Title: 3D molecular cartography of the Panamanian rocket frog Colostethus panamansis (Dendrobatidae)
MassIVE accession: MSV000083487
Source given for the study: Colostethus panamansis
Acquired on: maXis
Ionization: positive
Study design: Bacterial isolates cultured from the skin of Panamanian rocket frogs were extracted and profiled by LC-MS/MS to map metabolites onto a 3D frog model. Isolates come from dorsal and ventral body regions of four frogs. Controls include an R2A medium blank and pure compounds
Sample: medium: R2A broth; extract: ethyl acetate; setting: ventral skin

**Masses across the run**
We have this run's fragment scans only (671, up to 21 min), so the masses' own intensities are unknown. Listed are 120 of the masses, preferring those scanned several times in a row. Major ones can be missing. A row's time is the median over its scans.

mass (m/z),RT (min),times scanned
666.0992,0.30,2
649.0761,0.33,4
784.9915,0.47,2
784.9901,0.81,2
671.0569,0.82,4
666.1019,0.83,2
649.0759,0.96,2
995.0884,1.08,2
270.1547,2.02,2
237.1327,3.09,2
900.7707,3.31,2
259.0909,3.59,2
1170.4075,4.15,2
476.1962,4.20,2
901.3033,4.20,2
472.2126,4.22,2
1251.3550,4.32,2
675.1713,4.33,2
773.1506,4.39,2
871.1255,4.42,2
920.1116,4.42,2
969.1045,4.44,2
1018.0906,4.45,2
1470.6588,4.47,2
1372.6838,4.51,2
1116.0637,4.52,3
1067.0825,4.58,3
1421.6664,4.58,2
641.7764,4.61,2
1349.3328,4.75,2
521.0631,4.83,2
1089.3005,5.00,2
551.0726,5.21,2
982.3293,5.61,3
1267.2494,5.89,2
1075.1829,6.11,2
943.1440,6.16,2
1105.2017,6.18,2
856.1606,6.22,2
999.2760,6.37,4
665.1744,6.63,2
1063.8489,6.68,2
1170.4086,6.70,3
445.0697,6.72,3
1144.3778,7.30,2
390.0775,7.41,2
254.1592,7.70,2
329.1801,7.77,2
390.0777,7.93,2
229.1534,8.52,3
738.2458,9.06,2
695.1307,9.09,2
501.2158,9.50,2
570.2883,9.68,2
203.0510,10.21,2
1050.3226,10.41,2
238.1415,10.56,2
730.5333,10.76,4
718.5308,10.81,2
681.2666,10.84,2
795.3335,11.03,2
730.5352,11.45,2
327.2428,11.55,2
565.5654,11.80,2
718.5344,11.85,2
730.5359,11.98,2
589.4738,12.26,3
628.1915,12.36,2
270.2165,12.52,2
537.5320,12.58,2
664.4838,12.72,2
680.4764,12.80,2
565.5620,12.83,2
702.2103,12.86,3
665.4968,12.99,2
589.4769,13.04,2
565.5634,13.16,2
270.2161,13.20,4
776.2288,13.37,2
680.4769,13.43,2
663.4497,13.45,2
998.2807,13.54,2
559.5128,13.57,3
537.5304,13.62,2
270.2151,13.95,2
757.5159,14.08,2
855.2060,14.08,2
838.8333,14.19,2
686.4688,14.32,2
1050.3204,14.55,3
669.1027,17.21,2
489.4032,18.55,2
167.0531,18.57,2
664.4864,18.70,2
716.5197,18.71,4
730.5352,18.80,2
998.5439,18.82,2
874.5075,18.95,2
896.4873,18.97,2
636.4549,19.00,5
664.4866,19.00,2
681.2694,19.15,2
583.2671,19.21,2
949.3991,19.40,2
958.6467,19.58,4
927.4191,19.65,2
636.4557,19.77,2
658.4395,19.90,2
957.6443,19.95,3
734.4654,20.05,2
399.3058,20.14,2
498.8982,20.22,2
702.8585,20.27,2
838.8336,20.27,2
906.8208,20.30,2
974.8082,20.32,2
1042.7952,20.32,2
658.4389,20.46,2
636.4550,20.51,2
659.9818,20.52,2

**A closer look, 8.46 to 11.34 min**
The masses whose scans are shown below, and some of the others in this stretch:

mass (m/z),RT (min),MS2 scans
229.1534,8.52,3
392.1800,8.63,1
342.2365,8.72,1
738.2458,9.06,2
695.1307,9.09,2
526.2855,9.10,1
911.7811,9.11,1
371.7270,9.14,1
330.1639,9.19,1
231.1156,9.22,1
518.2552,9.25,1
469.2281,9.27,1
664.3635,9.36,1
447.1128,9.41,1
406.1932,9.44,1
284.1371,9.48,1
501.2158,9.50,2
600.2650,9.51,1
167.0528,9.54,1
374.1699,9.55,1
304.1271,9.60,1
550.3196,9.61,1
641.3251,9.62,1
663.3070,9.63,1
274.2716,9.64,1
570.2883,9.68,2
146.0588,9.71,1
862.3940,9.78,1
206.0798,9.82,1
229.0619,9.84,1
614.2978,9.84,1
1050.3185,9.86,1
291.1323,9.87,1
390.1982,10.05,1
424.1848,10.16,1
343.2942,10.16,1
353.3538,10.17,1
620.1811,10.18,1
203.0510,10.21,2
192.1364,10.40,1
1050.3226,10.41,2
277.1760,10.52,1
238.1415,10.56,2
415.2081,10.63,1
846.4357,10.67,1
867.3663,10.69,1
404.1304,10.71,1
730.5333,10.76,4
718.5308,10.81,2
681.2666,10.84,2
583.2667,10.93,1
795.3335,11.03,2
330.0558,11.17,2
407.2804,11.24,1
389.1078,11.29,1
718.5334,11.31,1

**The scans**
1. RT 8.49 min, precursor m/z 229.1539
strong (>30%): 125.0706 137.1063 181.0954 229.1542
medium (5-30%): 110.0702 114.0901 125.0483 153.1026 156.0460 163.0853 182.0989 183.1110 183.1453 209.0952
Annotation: Precursor loses C2H6O to 183.1110. Candidate ion formulas, none certain: C11H21N2O3+ 0.49.

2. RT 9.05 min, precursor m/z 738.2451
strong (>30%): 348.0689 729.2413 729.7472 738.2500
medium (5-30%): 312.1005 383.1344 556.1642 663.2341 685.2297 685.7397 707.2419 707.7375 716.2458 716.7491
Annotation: Unknown.

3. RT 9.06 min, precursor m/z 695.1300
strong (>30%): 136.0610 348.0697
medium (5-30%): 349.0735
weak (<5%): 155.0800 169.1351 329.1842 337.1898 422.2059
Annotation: Composition C20H29N10O14P2+; not identified further. Confidence 0.98.
Annotated peaks:
169.1351: C9H17N2O+

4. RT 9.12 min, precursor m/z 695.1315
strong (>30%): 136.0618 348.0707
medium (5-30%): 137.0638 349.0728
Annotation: Composition C20H29N10O14P2+; not identified further. Confidence 0.98.

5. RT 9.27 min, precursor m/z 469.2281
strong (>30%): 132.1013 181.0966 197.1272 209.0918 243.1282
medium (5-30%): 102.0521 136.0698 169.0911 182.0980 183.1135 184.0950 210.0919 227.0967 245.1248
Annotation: Not annotated.

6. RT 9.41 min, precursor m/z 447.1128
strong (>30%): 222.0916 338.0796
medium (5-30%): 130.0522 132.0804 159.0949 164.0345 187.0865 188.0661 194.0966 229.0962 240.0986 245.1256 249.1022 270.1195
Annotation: Candidate ion formulas, none certain: C17H24N2O10P+ 0.10.

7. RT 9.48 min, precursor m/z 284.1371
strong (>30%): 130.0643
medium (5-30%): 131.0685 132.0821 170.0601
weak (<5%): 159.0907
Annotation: Likely formula C16H17N3O2 ([M+H]+, ion C16H18N3O2+). Confidence 0.96. Class: Carboxylic acids and derivatives.
Chance of each structure for C16H17N3O2 [M+H]+:
cyclo(L-Trp-L-Pro), O=C1NC(Cc2c[nH]c3ccccc23)C(=O)N2CCCC12 (47%)
something else (53%)
Annotated peaks:
170.0601: C11H8NO+
159.0907: C10H11N2+
132.0821: C9H10N+
130.0643: C9H8N+

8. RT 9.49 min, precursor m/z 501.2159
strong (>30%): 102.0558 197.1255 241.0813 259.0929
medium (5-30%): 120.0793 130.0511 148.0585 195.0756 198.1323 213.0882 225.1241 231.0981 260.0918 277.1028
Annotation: Likely formula C21H32N4O10 ([M+H]+, ion C21H33N4O10+). Confidence 0.86. Class: Polypeptides.
Chance of each structure for C21H32N4O10 [M+H]+:
CC(C)CC(NC(=O)C1CCC(=O)N1)C(=O)NC(CCC(=O)O)C(=O)NC(CCC(=O)O)C(=O)O (in silico) (8%)
CCC(C)C(NC(=O)C1CCC(=O)N1)C(=O)NC(CCC(=O)O)C(=O)NC(CCC(=O)O)C(=O)O (in silico) (7%)
something else (85%)
Annotated peaks:
277.1028: C10H17N2O7+
260.0918: C14H14NO4+
259.0929: C10H15N2O6+
241.0813: C10H13N2O5+
231.0981: C9H15N2O5+
225.1241: C11H17N2O3+
213.0882: C9H13N2O4+
197.1255: C5H17N4O4+
195.0756: C9H11N2O3+
130.0511: C5H8NO3+
120.0793: C8H10N+
102.0558: C4H8NO2+

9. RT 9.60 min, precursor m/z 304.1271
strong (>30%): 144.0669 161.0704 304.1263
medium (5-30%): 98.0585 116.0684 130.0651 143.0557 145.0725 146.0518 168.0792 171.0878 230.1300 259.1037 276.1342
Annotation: Precursor loses CO to 276.1342, CH3NO to 259.1037.

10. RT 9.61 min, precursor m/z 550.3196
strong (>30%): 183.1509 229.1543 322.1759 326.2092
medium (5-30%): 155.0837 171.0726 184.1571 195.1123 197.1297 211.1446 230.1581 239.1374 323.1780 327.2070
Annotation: Likely formula C27H43N5O7 ([M+H]+, ion C27H44N5O7+). Confidence 0.96.
Annotated peaks:
229.1543: C11H21N2O3+
211.1446: C11H19N2O2+
197.1297: C10H17N2O2+
195.1123: C10H15N2O2+
183.1509: C10H19N2O+
155.0837: C12H11+

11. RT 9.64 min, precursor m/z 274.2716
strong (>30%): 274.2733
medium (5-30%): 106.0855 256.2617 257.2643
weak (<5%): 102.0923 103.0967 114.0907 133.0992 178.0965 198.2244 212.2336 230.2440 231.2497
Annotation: Tentative composition C16H36NO2+. This scan alone may not settle the call. Confidence 0.84.
Annotated peaks:
274.2733: precursor
256.2617: C16H34NO+
114.0907: C6H12NO+
106.0855: C4H12NO2+
102.0923: C5H12NO+

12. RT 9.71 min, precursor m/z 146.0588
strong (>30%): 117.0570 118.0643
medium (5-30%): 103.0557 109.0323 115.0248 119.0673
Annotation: Precursor loses CO to 118.0643. Candidate ion formulas, none certain: C9H8NO+ 0.65. Assuming C9H8NO+: fragments: 118.0643 C8H8N+, 103.0557 C8H7+.

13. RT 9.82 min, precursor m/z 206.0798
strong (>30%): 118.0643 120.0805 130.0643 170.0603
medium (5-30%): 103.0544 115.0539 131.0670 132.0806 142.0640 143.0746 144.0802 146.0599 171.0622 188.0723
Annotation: Formula C11H11NO3, ion [M+H]+. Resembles Indolelactic acid (C(=O)(O)C(O)Cc1c[nH]c2ccccc12) but not peak for peak; possibly an isomer. (Organoheterocyclic compounds > Indoles and derivatives).
Annotated peaks:
188.0723: C11H10NO2+
170.0603: C11H8NO+
146.0599: C9H8NO+
144.0802: C10H10N+
142.0640: C10H8N+
132.0806: C9H10N+
130.0643: C9H8N+
118.0643: C8H8N+
115.0539: C9H7+

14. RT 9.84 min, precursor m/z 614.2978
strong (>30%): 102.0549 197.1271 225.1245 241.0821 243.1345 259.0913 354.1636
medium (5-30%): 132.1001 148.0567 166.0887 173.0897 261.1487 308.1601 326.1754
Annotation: Tentative composition C27H44N5O11+. This scan alone may not settle the call. Confidence 0.65.
Annotated peaks:
326.1754: C20H24NO3+
261.1487: C16H21O3+
243.1345: C11H19N2O4+
241.0821: C10H13N2O5+
225.1245: C11H17N2O3+
102.0549: C4H8NO2+

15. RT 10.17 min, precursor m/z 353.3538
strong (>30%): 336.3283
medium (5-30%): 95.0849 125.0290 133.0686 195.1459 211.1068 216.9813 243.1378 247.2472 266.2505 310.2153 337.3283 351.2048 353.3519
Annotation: Likely formula C22H44N2O ([M+H]+, ion C22H45N2O+). Confidence 0.79.
Annotated peaks:
353.3519: precursor
336.3283: C22H42NO+
266.2505: C17H32NO+
95.0849: C7H11+

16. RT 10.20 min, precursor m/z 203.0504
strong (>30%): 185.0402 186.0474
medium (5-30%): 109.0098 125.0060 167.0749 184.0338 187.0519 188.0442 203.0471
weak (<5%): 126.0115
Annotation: [M+H]+ of C12H10OS; best candidate, uncertain: Diphenylsulfoxide, [O-][S+](c1ccccc1)c1ccccc1.

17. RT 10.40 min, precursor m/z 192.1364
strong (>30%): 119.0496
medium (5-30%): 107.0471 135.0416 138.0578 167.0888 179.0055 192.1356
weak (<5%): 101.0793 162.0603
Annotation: Tentative composition C12H18NO+. This scan alone may not settle the call. Confidence 0.89.
Annotated peaks:
119.0496: C8H7O+

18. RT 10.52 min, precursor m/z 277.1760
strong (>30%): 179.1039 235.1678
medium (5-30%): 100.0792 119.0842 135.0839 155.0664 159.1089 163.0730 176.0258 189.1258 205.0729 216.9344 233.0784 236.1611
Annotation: Candidate ion formulas, none certain: C12H25N2O5+ 0.14.

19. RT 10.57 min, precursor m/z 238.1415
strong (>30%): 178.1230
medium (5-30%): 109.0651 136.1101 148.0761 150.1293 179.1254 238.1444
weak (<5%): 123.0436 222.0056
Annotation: Likely formula C13H19NO3 ([M+H]+, ion C13H20NO3+). This scan alone may not settle the call. Confidence 0.80.
Annotated peaks:
238.1444: precursor
178.1230: C11H16NO+
150.1293: C10H16N+
148.0761: C9H10NO+
123.0436: C7H7O2+
109.0651: C7H9O+

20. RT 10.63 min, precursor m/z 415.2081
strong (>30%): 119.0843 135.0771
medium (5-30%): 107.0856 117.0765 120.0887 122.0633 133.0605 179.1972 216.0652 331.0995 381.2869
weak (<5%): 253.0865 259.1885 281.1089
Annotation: Likely formula C24H30O6 ([M+H]+, ion C24H31O6+). This scan alone may not settle the call. Confidence 0.77.
Annotated peaks:
253.0865: C16H13O3+
119.0843: C9H11+
107.0856: C8H11+

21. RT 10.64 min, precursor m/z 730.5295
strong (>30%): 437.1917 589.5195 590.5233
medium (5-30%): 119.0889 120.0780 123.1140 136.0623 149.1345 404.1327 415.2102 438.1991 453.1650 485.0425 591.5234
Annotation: Tentative composition C40H77NO8P+.
Annotated peaks:
589.5195: C38H69O4+
136.0623: C4H10NO4+

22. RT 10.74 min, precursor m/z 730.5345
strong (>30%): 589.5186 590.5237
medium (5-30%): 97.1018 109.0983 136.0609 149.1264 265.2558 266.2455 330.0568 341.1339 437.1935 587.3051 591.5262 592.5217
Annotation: Lipid: PE 35:2 (C40H76NO8P, [M+H]+).
Annotated peaks:
589.5186: C38H69O4+
266.2455: C17H32NO+
265.2558: C18H33O+
136.0609: C4H10NO4+
97.1018: C7H13+

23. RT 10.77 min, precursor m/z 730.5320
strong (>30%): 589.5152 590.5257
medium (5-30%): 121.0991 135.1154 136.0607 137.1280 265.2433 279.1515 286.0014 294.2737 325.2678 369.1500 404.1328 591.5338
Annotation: Tentative composition C40H77NO8P+.
Annotated peaks:
591.5338: C38H71O4+
590.5257: C34H73NO4P+
589.5152: C38H69O4+
136.0607: C4H10NO4+
135.1154: C10H15+

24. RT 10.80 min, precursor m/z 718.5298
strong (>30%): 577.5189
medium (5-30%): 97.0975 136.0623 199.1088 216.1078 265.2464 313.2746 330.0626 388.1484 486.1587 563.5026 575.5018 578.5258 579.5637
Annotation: Tentative composition C39H77NO8P+. This scan alone may not settle the call. Confidence 0.76.
Annotated peaks:
578.5258: C33H73NO4P+
577.5189: C37H69O4+
563.5026: C36H67O4+
313.2746: C19H37O3+
199.1088: C7H20O4P+
136.0623: C4H10NO4+

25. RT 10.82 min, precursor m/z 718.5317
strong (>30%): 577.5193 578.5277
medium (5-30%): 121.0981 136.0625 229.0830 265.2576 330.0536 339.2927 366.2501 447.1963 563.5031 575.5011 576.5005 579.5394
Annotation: Probably PE 34:1, C39H76NO8P, as [M+H]+. Confidence 0.75.
Annotated peaks:
579.5394: C37H71O4+
578.5277: C33H73NO4P+
577.5193: C37H69O4+
576.5005: C36H66NO4+
563.5031: C36H67O4+
229.0830: C7H18O6P+

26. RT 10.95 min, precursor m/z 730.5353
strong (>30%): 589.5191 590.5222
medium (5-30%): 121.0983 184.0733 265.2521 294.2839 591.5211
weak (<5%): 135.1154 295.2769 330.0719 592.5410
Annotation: Composition C40H77NO8P+; not identified further. Confidence 0.99. Class: Glycerophospholipids.
Annotated peaks:
589.5191: C38H69O4+
265.2521: C18H33O+
184.0733: C5H15NO4P+
135.1154: C10H15+

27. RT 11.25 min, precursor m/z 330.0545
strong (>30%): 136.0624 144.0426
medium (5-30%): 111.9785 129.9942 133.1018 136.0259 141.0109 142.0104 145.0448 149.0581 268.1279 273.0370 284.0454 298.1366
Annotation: Tentative composition C15H12N3O4S+. Confidence 0.58.
Chance of each structure for C15H11N3O4S [M+H]+:
Indolokine A3, O=C(O)CNC(=O)c1csc(C(=O)c2c[nH]c3ccccc23)n1 (47%)
something else (53%)
Annotated peaks:
144.0426: C9H6NO+
141.0109: C5H5N2OS+
129.9942: C4H4NO2S+

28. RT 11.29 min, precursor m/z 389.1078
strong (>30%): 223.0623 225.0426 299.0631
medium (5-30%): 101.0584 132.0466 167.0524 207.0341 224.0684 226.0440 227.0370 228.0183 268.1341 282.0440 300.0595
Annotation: Reads as siloxane background ion. Confidence 0.71.

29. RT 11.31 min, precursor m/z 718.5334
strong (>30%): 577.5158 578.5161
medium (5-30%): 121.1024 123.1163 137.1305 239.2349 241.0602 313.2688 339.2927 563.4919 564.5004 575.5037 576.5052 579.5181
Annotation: Likely formula C39H76NO8P ([M+H]+, ion C39H77NO8P+). Confidence 0.92. Class: Glycerophospholipids.
Annotated peaks:
578.5161: C36H68NO4+
577.5158: C37H69O4+
575.5037: C37H67O4+
564.5004: C35H66NO4+
241.0602: C11H14O4P+
239.2349: C16H31O+
123.1163: C9H15+
121.1024: C9H13+

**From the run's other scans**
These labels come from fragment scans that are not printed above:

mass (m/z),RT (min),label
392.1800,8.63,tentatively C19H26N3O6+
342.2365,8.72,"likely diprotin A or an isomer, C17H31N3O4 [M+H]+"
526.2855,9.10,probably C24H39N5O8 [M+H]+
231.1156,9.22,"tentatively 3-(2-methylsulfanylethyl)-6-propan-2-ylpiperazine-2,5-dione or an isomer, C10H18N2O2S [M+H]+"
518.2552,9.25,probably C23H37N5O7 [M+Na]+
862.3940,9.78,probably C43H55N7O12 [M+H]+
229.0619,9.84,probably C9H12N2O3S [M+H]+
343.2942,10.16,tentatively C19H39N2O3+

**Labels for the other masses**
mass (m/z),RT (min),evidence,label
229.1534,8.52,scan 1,not assigned
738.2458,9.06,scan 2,not assigned
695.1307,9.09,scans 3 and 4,C20H29N10O14P2+
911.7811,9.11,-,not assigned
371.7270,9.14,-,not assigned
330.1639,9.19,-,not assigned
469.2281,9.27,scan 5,not assigned
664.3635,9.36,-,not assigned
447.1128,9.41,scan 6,not assigned
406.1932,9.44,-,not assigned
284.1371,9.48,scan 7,probably C16H17N3O2 [M+H]+
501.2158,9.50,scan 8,probably C21H32N4O10 [M+H]+
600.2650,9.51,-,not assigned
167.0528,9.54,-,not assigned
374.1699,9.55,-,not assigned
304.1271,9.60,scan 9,not assigned
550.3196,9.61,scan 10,probably C27H43N5O7 [M+H]+
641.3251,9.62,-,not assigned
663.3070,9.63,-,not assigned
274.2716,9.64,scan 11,tentatively C16H36NO2+
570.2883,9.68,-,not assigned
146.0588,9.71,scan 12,not assigned
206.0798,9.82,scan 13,"tentatively Indolelactic acid or an isomer, C11H11NO3 [M+H]+"
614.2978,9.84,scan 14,tentatively C27H44N5O11+
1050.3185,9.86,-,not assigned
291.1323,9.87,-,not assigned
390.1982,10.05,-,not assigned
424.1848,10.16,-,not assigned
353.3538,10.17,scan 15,probably C22H44N2O [M+H]+
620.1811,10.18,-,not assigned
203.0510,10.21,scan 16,"tentatively Diphenylsulfoxide, C12H10OS [M+H]+, usually a lab contaminant"
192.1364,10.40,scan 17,tentatively C12H18NO+
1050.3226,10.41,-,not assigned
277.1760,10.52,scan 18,not assigned
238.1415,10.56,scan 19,probably C13H19NO3 [M+H]+
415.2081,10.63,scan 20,probably C24H30O6 [M+H]+
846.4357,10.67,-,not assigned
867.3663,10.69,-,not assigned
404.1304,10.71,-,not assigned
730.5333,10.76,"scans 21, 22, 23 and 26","PE 35:2, C40H76NO8P [M+H]+"
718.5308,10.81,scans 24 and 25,"likely PE 34:1, C39H76NO8P [M+H]+"
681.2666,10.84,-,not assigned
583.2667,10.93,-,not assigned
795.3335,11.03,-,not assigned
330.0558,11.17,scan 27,tentatively C15H12N3O4S+
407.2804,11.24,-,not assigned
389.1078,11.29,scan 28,probably a siloxane background ion
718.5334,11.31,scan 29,probably C39H76NO8P [M+H]+